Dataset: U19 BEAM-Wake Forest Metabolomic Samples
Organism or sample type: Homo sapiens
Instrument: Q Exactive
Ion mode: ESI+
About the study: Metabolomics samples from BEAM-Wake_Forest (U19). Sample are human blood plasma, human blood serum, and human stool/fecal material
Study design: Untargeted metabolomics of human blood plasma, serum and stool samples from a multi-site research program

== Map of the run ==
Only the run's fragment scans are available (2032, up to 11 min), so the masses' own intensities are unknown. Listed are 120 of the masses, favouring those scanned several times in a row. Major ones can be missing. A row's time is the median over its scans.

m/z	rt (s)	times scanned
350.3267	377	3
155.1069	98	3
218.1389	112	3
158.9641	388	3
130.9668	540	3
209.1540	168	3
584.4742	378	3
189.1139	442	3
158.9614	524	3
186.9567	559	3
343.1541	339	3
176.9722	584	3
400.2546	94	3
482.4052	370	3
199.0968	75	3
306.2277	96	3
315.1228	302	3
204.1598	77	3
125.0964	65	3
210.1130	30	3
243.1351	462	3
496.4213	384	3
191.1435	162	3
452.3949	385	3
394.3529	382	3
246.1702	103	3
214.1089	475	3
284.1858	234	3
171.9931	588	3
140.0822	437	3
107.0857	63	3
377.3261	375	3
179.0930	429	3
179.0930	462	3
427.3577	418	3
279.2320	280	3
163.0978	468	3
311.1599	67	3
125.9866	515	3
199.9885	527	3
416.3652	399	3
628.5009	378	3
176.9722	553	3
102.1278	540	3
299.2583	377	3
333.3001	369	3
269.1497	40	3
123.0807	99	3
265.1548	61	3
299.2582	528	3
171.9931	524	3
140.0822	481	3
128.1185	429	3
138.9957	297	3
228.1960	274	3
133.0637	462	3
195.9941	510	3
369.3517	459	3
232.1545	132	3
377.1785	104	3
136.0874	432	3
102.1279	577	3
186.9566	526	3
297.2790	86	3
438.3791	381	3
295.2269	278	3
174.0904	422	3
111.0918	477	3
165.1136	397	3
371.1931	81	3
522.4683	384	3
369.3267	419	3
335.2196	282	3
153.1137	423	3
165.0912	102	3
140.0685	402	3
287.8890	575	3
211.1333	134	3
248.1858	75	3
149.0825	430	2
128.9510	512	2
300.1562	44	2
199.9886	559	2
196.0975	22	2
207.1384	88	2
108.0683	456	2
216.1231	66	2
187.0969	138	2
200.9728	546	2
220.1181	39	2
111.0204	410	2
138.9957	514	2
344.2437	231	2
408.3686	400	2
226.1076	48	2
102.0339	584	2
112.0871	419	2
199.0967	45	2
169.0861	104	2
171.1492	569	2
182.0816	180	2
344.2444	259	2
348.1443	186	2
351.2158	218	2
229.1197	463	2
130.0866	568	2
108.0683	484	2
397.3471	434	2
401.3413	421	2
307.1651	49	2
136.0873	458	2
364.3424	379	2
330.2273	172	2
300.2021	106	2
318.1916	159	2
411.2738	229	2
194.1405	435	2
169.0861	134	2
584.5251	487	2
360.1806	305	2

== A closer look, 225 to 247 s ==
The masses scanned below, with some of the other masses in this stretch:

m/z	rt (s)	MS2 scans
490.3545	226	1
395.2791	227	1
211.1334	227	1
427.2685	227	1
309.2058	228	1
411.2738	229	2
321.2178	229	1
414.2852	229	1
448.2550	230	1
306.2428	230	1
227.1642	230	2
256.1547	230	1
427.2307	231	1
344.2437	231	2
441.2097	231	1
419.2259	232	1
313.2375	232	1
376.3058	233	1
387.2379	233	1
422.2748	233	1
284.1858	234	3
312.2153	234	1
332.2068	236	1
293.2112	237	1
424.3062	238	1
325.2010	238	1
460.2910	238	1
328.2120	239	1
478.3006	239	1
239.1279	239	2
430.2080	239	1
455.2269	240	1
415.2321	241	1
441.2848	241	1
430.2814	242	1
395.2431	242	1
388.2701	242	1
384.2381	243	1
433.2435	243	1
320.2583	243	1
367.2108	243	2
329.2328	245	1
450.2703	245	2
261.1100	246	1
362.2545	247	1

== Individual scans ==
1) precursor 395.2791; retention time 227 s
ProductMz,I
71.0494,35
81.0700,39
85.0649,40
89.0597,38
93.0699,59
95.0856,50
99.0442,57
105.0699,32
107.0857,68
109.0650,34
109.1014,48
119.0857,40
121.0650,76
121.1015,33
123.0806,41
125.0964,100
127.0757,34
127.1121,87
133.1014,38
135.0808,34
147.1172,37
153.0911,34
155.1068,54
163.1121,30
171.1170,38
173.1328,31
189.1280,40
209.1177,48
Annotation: Formula only (level 4): ion C23H39O5+; adduct uncertain.
Peaks:
209.1177 C12H17O3+ (C11H22O2 lost)
189.1280 C13H17O+
173.1328 C13H17+
171.1170 C13H15+
163.1121 C11H15O+
155.1068 C9H15O2+
153.0911 C9H13O2+
147.1172 C11H15+
135.0808 C9H11O+
133.1014 C10H13+
127.1121 C8H15O+
127.0757 C7H11O2+
125.0964 C8H13O+
123.0806 C8H11O+
121.1015 C9H13+
121.0650 C8H9O+
119.0857 C9H11+
109.1014 C8H13+
109.0650 C7H9O+
107.0857 C8H11+
105.0699 C8H9+
99.0442 C5H7O2+
95.0856 C7H11+
93.0699 C7H9+
85.0649 C5H9O+
81.0700 C6H9+
71.0494 C4H7O+

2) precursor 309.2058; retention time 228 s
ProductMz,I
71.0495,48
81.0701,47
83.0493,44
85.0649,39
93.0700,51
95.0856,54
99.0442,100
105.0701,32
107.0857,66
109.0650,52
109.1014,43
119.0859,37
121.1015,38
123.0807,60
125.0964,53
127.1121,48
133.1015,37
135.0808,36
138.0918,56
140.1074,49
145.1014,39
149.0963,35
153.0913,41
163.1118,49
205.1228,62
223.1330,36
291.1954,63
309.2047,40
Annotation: The ion is C18H29O4+. Confidence 1.00.
Peaks:
309.2047 precursor
291.1954 C18H27O3+ (H2O lost)
223.1330 C13H19O3+ (C5H10O lost)
205.1228 C13H17O2+ (C5H12O2 lost)
163.1118 C11H15O+ (C7H14O3 lost)
153.0913 C9H13O2+ (C9H16O2 lost)
149.0963 C10H13O+ (C8H16O3 lost)
145.1014 C11H13+ (C7H16O4 lost)
135.0808 C9H11O+ (C9H18O3 lost)
133.1015 C10H13+ (C8H16O4 lost)
127.1121 C8H15O+ (C10H14O3 lost)
125.0964 C8H13O+ (C10H16O3 lost)
123.0807 C8H11O+ (C10H18O3 lost)
121.1015 C9H13+ (C9H16O4 lost)
119.0859 C9H11+ (C9H18O4 lost)
109.1014 C8H13+
109.0650 C7H9O+
107.0857 C8H11+
105.0701 C8H9+
99.0442 C5H7O2+
95.0856 C7H11+
93.0700 C7H9+
85.0649 C5H9O+
83.0493 C5H7O+
81.0701 C6H9+
71.0495 C4H7O+

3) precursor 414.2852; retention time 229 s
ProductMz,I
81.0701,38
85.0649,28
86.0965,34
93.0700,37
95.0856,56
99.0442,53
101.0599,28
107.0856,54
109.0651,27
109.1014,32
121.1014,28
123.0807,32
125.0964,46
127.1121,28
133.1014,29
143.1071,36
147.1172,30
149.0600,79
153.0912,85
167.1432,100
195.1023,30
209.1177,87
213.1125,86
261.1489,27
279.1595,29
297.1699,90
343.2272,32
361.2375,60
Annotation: The ion is C22H40NO6+. Confidence 0.99.
Peaks:
361.2375 C22H33O4+ (2 H2O + NH3 lost)
343.2272 C22H31O3+
297.1699 C16H25O5+ (C6H15NO lost)
213.1125 C11H17O4+
209.1177 C12H17O3+
195.1023 C11H15O3+
167.1432 C11H19O+
153.0912 C9H13O2+
149.0600 C9H9O2+
147.1172 C11H15+
143.1071 C8H15O2+
133.1014 C10H13+
127.1121 C8H15O+
125.0964 C8H13O+
123.0807 C8H11O+
121.1014 C9H13+
109.1014 C8H13+
109.0651 C7H9O+
107.0856 C8H11+
101.0599 C5H9O2+
99.0442 C5H7O2+
95.0856 C7H11+
93.0700 C7H9+
85.0649 C5H9O+
81.0701 C6H9+

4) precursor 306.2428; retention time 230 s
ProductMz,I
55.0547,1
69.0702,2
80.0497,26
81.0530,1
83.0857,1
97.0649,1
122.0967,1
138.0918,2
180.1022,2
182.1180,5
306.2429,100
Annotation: The ion is C19H32NO2+. Confidence 1.00.
Peaks:
306.2429 precursor
182.1180 C10H16NO2+ (C9H16 lost)
180.1022 C10H14NO2+ (C9H18 lost)
138.0918 C8H12NO+ (C11H20O lost)
122.0967 C8H12N+ (C11H20O2 lost)
97.0649 C6H9O+
83.0857 C6H11+
80.0497 C5H6N+
69.0702 C5H9+
55.0547 C4H7+

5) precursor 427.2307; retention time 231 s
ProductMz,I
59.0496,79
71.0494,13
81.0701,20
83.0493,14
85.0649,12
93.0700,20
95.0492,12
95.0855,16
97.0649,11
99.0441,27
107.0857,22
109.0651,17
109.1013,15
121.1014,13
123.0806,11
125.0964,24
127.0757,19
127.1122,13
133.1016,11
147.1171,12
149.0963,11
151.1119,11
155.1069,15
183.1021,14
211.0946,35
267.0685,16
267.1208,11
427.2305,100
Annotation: Likely formula C20H36O8 ([M+Na]+, ion C20H36NaO8+). Confidence 0.94.
Peaks:
427.2305 precursor
267.1208 C12H20NaO5+ (C8H16O3 lost)
211.0946 C9H16NaO4+
183.1021 C10H15O3+
155.1069 C9H15O2+
151.1119 C10H15O+
149.0963 C10H13O+
147.1171 C11H15+
133.1016 C10H13+
127.1122 C8H15O+
127.0757 C7H11O2+
125.0964 C8H13O+
123.0806 C8H11O+
121.1014 C9H13+
109.1013 C8H13+
109.0651 C7H9O+
107.0857 C8H11+
99.0441 C5H7O2+
97.0649 C6H9O+
95.0855 C7H11+
95.0492 C6H7O+
93.0700 C7H9+
85.0649 C5H9O+
83.0493 C5H7O+
81.0701 C6H9+
71.0494 C4H7O+
59.0496 C3H7O+

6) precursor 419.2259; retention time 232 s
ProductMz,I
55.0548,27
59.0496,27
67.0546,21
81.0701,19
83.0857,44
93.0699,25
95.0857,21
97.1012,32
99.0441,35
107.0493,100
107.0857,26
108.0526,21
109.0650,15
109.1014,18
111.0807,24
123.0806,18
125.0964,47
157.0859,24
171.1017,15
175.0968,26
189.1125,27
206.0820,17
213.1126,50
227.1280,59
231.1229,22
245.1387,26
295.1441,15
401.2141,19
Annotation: By mass alone: 171.1017 C9H15O3+, 157.0859 C8H13O3+, 125.0964 C8H13O+, 123.0806 C8H11O+, 111.0807 C7H11O+, 109.1014 C8H13+, 109.0650 C7H9O+, 107.0857 C8H11+, 107.0493 C7H7O+, 99.0441 C5H7O2+, 97.1012 C7H13+, 95.0857 C7H11+, 93.0699 C7H9+, 83.0857 C6H11+, 81.0701 C6H9+, 67.0546 C5H7+, 59.0496 C3H7O+, 55.0548 C4H7+. Formula: undetermined. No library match.

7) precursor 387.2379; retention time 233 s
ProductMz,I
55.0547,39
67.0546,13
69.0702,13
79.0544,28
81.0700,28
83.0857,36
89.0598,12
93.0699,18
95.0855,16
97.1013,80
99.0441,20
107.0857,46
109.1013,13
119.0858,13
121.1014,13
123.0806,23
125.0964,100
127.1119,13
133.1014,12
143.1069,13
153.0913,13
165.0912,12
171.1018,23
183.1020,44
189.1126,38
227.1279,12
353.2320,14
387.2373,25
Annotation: The ion is C20H35O7+. Confidence 1.00.
Peaks:
387.2373 precursor
227.1279 C12H19O4+ (C8H16O3 lost)
189.1126 C9H17O4+ (C11H18O3 lost)
183.1020 C10H15O3+
171.1018 C9H15O3+
165.0912 C10H13O2+
153.0913 C9H13O2+
143.1069 C8H15O2+
133.1014 C10H13+
127.1119 C8H15O+
125.0964 C8H13O+
123.0806 C8H11O+
121.1014 C9H13+
119.0858 C9H11+
109.1013 C8H13+
107.0857 C8H11+
99.0441 C5H7O2+
97.1013 C7H13+
95.0855 C7H11+
93.0699 C7H9+
89.0598 C4H9O2+
83.0857 C6H11+
81.0700 C6H9+
79.0544 C6H7+
69.0702 C5H9+
67.0546 C5H7+
55.0547 C4H7+

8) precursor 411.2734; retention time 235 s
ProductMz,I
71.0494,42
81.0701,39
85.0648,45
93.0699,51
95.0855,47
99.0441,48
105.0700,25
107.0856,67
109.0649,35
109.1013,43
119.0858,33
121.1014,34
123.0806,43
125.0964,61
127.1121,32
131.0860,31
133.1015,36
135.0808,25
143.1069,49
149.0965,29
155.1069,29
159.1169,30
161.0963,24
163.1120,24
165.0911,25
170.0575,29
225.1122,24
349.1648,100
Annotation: Best ion formula, uncertain: C23H39O6+. A better scan would help confirm this. Confidence 0.81.
Peaks:
225.1122 C12H17O4+ (C11H22O2 lost)
170.0575 C8H10O4+•
165.0911 C10H13O2+
163.1120 C11H15O+
161.0963 C11H13O+
159.1169 C12H15+
155.1069 C9H15O2+
149.0965 C10H13O+
143.1069 C8H15O2+
135.0808 C9H11O+
133.1015 C10H13+
131.0860 C10H11+
127.1121 C8H15O+
125.0964 C8H13O+
123.0806 C8H11O+
121.1014 C9H13+
119.0858 C9H11+
109.1013 C8H13+
109.0649 C7H9O+
107.0856 C8H11+
105.0700 C8H9+
99.0441 C5H7O2+
95.0855 C7H11+
93.0699 C7H9+
85.0648 C5H9O+
81.0701 C6H9+
71.0494 C4H7O+

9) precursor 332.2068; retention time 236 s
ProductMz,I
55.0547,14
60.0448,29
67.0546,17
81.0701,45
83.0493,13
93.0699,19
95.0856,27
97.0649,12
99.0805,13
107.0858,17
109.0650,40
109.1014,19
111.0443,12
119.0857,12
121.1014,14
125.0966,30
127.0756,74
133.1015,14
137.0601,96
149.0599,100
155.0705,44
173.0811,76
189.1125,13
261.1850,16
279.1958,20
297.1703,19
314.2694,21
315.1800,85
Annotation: The ion is C16H30NO6+. Confidence 0.98.
Peaks:
315.1800 C16H27O6+ (NH3 lost)
297.1703 C16H25O5+ (H2O + NH3 lost)
189.1125 C9H17O4+ (C7H13NO2 lost)
173.0811 C8H13O4+ (C8H17NO2 lost)
155.0705 C8H11O3+ (C8H19NO3 lost)
149.0599 C9H9O2+
137.0601 C8H9O2+
133.1015 C10H13+
127.0756 C7H11O2+
125.0966 C8H13O+
121.1014 C9H13+
119.0857 C9H11+
111.0443 C6H7O2+
109.1014 C8H13+
109.0650 C7H9O+
107.0858 C8H11+
99.0805 C6H11O+
97.0649 C6H9O+
95.0856 C7H11+
93.0699 C7H9+
83.0493 C5H7O+
81.0701 C6H9+
67.0546 C5H7+
55.0547 C4H7+

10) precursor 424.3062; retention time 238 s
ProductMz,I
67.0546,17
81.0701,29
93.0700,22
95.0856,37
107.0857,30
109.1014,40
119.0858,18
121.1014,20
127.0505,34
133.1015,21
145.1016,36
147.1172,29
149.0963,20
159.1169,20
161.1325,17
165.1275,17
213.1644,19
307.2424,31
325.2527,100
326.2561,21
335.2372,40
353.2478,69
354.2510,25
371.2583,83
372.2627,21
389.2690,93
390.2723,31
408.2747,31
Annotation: The ion is C24H42NO5+. Confidence 1.00.
Peaks:
408.2747 C23H38NO5+ (CH4 lost)
389.2690 C24H37O4+ (H2O + NH3 lost)
371.2583 C24H35O3+ (2 H2O + NH3 lost)
353.2478 C24H33O2+
335.2372 C24H31O+
325.2527 C23H33O+
307.2424 C23H31+
213.1644 C16H21+
165.1275 C11H17O+
161.1325 C12H17+
159.1169 C12H15+
149.0963 C10H13O+
147.1172 C11H15+
145.1016 C11H13+
133.1015 C10H13+
121.1014 C9H13+
119.0858 C9H11+
109.1014 C8H13+
107.0857 C8H11+
95.0856 C7H11+
93.0700 C7H9+
81.0701 C6H9+
67.0546 C5H7+

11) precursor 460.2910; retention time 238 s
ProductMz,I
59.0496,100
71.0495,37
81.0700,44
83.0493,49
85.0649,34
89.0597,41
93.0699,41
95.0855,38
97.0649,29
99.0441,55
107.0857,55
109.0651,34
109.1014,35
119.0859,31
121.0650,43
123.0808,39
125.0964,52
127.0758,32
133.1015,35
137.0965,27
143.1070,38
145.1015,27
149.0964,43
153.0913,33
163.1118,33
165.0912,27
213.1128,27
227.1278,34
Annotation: The ion is C23H42NO8+. Confidence 0.98.
Peaks:
227.1278 C12H19O4+
213.1128 C11H17O4+
165.0912 C10H13O2+
163.1118 C11H15O+
153.0913 C9H13O2+
149.0964 C10H13O+
145.1015 C11H13+
143.1070 C8H15O2+
137.0965 C9H13O+
133.1015 C10H13+
127.0758 C7H11O2+
125.0964 C8H13O+
123.0808 C8H11O+
121.0650 C8H9O+
119.0859 C9H11+
109.1014 C8H13+
109.0651 C7H9O+
107.0857 C8H11+
99.0441 C5H7O2+
97.0649 C6H9O+
95.0855 C7H11+
93.0699 C7H9+
89.0597 C4H9O2+
85.0649 C5H9O+
83.0493 C5H7O+
81.0700 C6H9+
71.0495 C4H7O+
59.0496 C3H7O+

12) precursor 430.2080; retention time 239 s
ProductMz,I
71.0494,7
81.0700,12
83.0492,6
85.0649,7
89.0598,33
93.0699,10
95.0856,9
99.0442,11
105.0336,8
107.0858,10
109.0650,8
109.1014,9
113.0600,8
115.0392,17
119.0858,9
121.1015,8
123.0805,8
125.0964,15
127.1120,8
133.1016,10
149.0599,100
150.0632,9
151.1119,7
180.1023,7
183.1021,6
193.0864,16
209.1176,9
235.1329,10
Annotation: Likely formula C20H28O9 ([M+NH4]+, ion C20H32NO9+). Confidence 0.91.
Peaks:
235.1329 C14H19O3+ (C6H13NO6 lost)
209.1176 C12H17O3+
193.0864 C11H13O3+
183.1021 C10H15O3+
180.1023 C10H14NO2+
151.1119 C10H15O+
149.0599 C9H9O2+
133.1016 C10H13+
127.1120 C8H15O+
125.0964 C8H13O+
123.0805 C8H11O+
121.1015 C9H13+
119.0858 C9H11+
115.0392 C5H7O3+
113.0600 C6H9O2+
109.1014 C8H13+
109.0650 C7H9O+
107.0858 C8H11+
105.0336 C7H5O+
99.0442 C5H7O2+
95.0856 C7H11+
93.0699 C7H9+
89.0598 C4H9O2+
85.0649 C5H9O+
83.0492 C5H7O+
81.0700 C6H9+
71.0494 C4H7O+
Possible structures for C20H28O9 [M+NH4]+ (probability):
O=C(CCCC(=O)OCCOCCOC(=O)c1ccccc1)OCCOCCO (in silico) 0.13
other 0.87

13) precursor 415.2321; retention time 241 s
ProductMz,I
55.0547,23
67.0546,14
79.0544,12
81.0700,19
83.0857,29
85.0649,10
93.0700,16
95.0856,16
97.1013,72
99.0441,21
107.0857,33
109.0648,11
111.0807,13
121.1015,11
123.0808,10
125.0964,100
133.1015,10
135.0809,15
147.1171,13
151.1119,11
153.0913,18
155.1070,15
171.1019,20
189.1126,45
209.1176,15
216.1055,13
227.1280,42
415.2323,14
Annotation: The ion is C21H35O8+. Confidence 0.94.
Peaks:
415.2323 precursor
227.1280 C12H19O4+ (C9H16O4 lost)
209.1176 C12H17O3+
189.1126 C9H17O4+
171.1019 C9H15O3+
155.1070 C9H15O2+
153.0913 C9H13O2+
151.1119 C10H15O+
147.1171 C11H15+
135.0809 C9H11O+
133.1015 C10H13+
125.0964 C8H13O+
123.0808 C8H11O+
121.1015 C9H13+
111.0807 C7H11O+
109.0648 C7H9O+
107.0857 C8H11+
99.0441 C5H7O2+
97.1013 C7H13+
95.0856 C7H11+
93.0700 C7H9+
85.0649 C5H9O+
83.0857 C6H11+
81.0700 C6H9+
79.0544 C6H7+
67.0546 C5H7+
55.0547 C4H7+

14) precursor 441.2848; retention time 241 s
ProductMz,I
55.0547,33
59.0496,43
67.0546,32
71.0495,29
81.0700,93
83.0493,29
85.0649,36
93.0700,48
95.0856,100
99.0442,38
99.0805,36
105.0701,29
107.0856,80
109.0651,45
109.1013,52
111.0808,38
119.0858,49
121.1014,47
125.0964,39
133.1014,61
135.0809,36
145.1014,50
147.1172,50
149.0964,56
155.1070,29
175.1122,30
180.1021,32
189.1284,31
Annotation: Best ion formula, uncertain: C24H41O7+. Confidence 0.61.
Peaks:
189.1284 C13H17O+
175.1122 C12H15O+
155.1070 C9H15O2+
149.0964 C10H13O+
147.1172 C11H15+
145.1014 C11H13+
135.0809 C9H11O+
133.1014 C10H13+
125.0964 C8H13O+
121.1014 C9H13+
119.0858 C9H11+
111.0808 C7H11O+
109.1013 C8H13+
109.0651 C7H9O+
107.0856 C8H11+
105.0701 C8H9+
99.0805 C6H11O+
99.0442 C5H7O2+
95.0856 C7H11+
93.0700 C7H9+
85.0649 C5H9O+
83.0493 C5H7O+
81.0700 C6H9+
71.0495 C4H7O+
67.0546 C5H7+
59.0496 C3H7O+
55.0547 C4H7+

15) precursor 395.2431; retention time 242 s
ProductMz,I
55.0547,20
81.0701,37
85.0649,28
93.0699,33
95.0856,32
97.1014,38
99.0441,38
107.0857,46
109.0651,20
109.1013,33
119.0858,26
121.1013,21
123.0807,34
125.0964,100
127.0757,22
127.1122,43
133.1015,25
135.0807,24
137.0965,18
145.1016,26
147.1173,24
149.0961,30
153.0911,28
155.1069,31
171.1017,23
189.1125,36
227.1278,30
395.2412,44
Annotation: Best ion formula, uncertain: C22H35O6+. Confidence 0.67.
Peaks:
395.2412 precursor
227.1278 C12H19O4+ (C10H16O2 lost)
189.1125 C9H17O4+
171.1017 C9H15O3+
155.1069 C9H15O2+
153.0911 C9H13O2+
149.0961 C10H13O+
147.1173 C11H15+
145.1016 C11H13+
137.0965 C9H13O+
135.0807 C9H11O+
133.1015 C10H13+
127.1122 C8H15O+
127.0757 C7H11O2+
125.0964 C8H13O+
123.0807 C8H11O+
121.1013 C9H13+
119.0858 C9H11+
109.1013 C8H13+
109.0651 C7H9O+
107.0857 C8H11+
99.0441 C5H7O2+
97.1014 C7H13+
95.0856 C7H11+
93.0699 C7H9+
85.0649 C5H9O+
81.0701 C6H9+
55.0547 C4H7+

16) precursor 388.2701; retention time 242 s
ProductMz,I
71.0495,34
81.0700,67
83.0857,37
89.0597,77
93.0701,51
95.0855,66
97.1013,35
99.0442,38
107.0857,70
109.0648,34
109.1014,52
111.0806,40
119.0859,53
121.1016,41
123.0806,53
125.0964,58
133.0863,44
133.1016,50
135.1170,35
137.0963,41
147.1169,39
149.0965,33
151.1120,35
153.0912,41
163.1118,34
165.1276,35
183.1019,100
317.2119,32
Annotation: Likely formula C20H34O6 ([M+NH4]+, ion C20H38NO6+). Confidence 0.77.
Peaks:
317.2119 C20H29O3+
183.1019 C10H15O3+
165.1276 C11H17O+
163.1118 C11H15O+
153.0912 C9H13O2+
151.1120 C10H15O+
149.0965 C10H13O+
147.1169 C11H15+
137.0963 C9H13O+
135.1170 C10H15+
133.1016 C10H13+
133.0863 C6H13O3+
125.0964 C8H13O+
123.0806 C8H11O+
121.1016 C9H13+
119.0859 C9H11+
111.0806 C7H11O+
109.1014 C8H13+
109.0648 C7H9O+
107.0857 C8H11+
99.0442 C5H7O2+
97.1013 C7H13+
95.0855 C7H11+
93.0701 C7H9+
89.0597 C4H9O2+
83.0857 C6H11+
81.0700 C6H9+
71.0495 C4H7O+

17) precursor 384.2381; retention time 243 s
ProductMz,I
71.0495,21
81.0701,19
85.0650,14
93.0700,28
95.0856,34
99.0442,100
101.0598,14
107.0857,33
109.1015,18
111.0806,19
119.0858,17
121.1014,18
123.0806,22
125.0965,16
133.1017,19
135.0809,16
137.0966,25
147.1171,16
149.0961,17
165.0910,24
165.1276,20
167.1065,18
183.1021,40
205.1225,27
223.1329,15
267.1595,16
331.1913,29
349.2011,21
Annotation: The ion is C20H34NO6+. Confidence 0.93.
Peaks:
349.2011 C20H29O5+ (H2O + NH3 lost)
331.1913 C20H27O4+ (2 H2O + NH3 lost)
267.1595 C15H23O4+ (C5H11NO2 lost)
223.1329 C13H19O3+ (C7H15NO3 lost)
205.1225 C13H17O2+ (C7H17NO4 lost)
183.1021 C10H15O3+
167.1065 C10H15O2+
165.1276 C11H17O+
165.0910 C10H13O2+
149.0961 C10H13O+
147.1171 C11H15+
137.0966 C9H13O+
135.0809 C9H11O+
133.1017 C10H13+
125.0965 C8H13O+
123.0806 C8H11O+
121.1014 C9H13+
119.0858 C9H11+
111.0806 C7H11O+
109.1015 C8H13+
107.0857 C8H11+
101.0598 C5H9O2+
99.0442 C5H7O2+
95.0856 C7H11+
93.0700 C7H9+
85.0650 C5H9O+
81.0701 C6H9+
71.0495 C4H7O+

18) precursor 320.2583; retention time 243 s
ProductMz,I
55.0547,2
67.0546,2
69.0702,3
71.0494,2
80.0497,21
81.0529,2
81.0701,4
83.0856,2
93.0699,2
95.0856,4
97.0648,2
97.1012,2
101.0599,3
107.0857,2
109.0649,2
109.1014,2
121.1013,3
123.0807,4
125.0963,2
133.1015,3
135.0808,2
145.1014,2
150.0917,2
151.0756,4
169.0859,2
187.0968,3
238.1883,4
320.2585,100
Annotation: The ion is C20H34NO2+. Confidence 1.00.
Peaks:
320.2585 precursor
151.0756 C9H11O2+ (C11H23N lost)
150.0917 C9H12NO+ (C11H22O lost)
145.1014 C11H13+ (C9H21NO2 lost)
135.0808 C9H11O+ (C11H23NO lost)
133.1015 C10H13+ (C10H21NO2 lost)
125.0963 C8H13O+ (C12H21NO lost)
123.0807 C8H11O+ (C12H23NO lost)
121.1013 C9H13+ (C11H21NO2 lost)
109.1014 C8H13+
109.0649 C7H9O+
107.0857 C8H11+
101.0599 C5H9O2+
97.1012 C7H13+
97.0648 C6H9O+
95.0856 C7H11+
93.0699 C7H9+
83.0856 C6H11+
81.0701 C6H9+
80.0497 C5H6N+
71.0494 C4H7O+
69.0702 C5H9+
67.0546 C5H7+
55.0547 C4H7+
Possible structures for C20H34NO2 [M]+ (probability):
15-pyridin-1-ium-1-ylpentadecanoic acid, O=C(O)CCCCCCCCCCCCCC[n+]1ccccc1 0.25
other 0.75

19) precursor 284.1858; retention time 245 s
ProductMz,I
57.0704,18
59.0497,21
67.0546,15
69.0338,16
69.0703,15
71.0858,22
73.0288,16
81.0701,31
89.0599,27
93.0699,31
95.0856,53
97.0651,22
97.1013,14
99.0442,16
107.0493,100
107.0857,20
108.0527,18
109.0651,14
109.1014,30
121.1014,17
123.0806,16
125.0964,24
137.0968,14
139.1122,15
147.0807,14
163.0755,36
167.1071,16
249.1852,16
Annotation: Likely formula C15H22O4 ([M+NH4]+, ion C15H26NO4+). Confidence 0.96.
Peaks:
167.1071 C10H15O2+ (C5H11NO2 lost)
147.0807 C10H11O+
139.1122 C9H15O+ (C6H11NO3 lost)
137.0968 C9H13O+ (C6H13NO3 lost)
125.0964 C8H13O+ (C7H13NO3 lost)
123.0806 C8H11O+ (C7H15NO3 lost)
121.1014 C9H13+ (C6H13NO4 lost)
109.1014 C8H13+ (C7H13NO4 lost)
109.0651 C7H9O+ (C8H17NO3 lost)
107.0857 C8H11+ (C7H15NO4 lost)
107.0493 C7H7O+ (C8H19NO3 lost)
99.0442 C5H7O2+ (C10H19NO2 lost)
97.1013 C7H13+ (C8H13NO4 lost)
97.0651 C6H9O+ (C9H17NO3 lost)
95.0856 C7H11+ (C8H15NO4 lost)
93.0699 C7H9+ (C8H17NO4 lost)
81.0701 C6H9+
73.0288 C3H5O2+
71.0858 C5H11+
69.0703 C5H9+
69.0338 C4H5O+
67.0546 C5H7+
59.0497 C3H7O+
57.0704 C4H9+

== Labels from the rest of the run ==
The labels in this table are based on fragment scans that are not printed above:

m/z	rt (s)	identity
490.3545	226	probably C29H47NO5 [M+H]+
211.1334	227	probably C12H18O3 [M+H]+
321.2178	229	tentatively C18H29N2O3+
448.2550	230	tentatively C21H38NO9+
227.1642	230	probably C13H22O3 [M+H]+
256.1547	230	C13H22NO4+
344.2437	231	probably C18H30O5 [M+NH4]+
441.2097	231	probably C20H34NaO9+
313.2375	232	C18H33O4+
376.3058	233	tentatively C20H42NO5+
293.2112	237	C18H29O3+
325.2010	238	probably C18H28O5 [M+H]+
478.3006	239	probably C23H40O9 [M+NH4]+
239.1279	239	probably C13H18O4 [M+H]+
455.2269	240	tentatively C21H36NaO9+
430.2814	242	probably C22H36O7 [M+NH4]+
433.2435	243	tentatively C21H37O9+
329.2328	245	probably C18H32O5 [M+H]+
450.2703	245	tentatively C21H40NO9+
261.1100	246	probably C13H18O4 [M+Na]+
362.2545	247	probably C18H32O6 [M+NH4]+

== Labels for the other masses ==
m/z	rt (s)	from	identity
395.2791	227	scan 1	C23H39O5+
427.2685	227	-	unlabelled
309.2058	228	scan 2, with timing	probably [M+H-H2O]+ of the molecule that gives 344.2437 (C18H30O5)
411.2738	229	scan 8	tentatively C23H39O6+
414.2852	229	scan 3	C22H40NO6+
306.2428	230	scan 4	C19H32NO2+
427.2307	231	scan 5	probably C20H36O8 [M+Na]+
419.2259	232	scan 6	unlabelled
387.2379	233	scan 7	C20H35O7+
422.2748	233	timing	probably [M+NH4]+ of the molecule that gives 427.2307 (C20H36O8)
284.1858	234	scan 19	probably C15H22O4 [M+NH4]+
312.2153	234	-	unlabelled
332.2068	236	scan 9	C16H30NO6+
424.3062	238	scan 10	C24H42NO5+
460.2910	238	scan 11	C23H42NO8+
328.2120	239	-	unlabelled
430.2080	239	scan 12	probably C20H28O9 [M+NH4]+
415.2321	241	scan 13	C21H35O8+
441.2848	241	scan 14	tentatively C24H41O7+
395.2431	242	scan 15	tentatively C22H35O6+
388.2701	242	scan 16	probably C20H34O6 [M+NH4]+
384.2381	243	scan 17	C20H34NO6+
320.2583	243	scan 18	C20H34NO2+
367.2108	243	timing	probably [M+Na]+ of the molecule that gives 362.2545 (C18H32O6)

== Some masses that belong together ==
- At 231 s, 2 masses probably come from one molecule, C20H36O8: 427.2307 [M+Na]+ and 422.2748 [M+NH4]+.
- At 231 s, 2 masses probably come from one molecule, C18H30O5: 344.2437 [M+NH4]+ and 309.2058 [M+H-H2O]+.
- At 247 s, 2 masses probably come from one molecule, C18H32O6: 362.2545 [M+NH4]+ and 367.2108 [M+Na]+.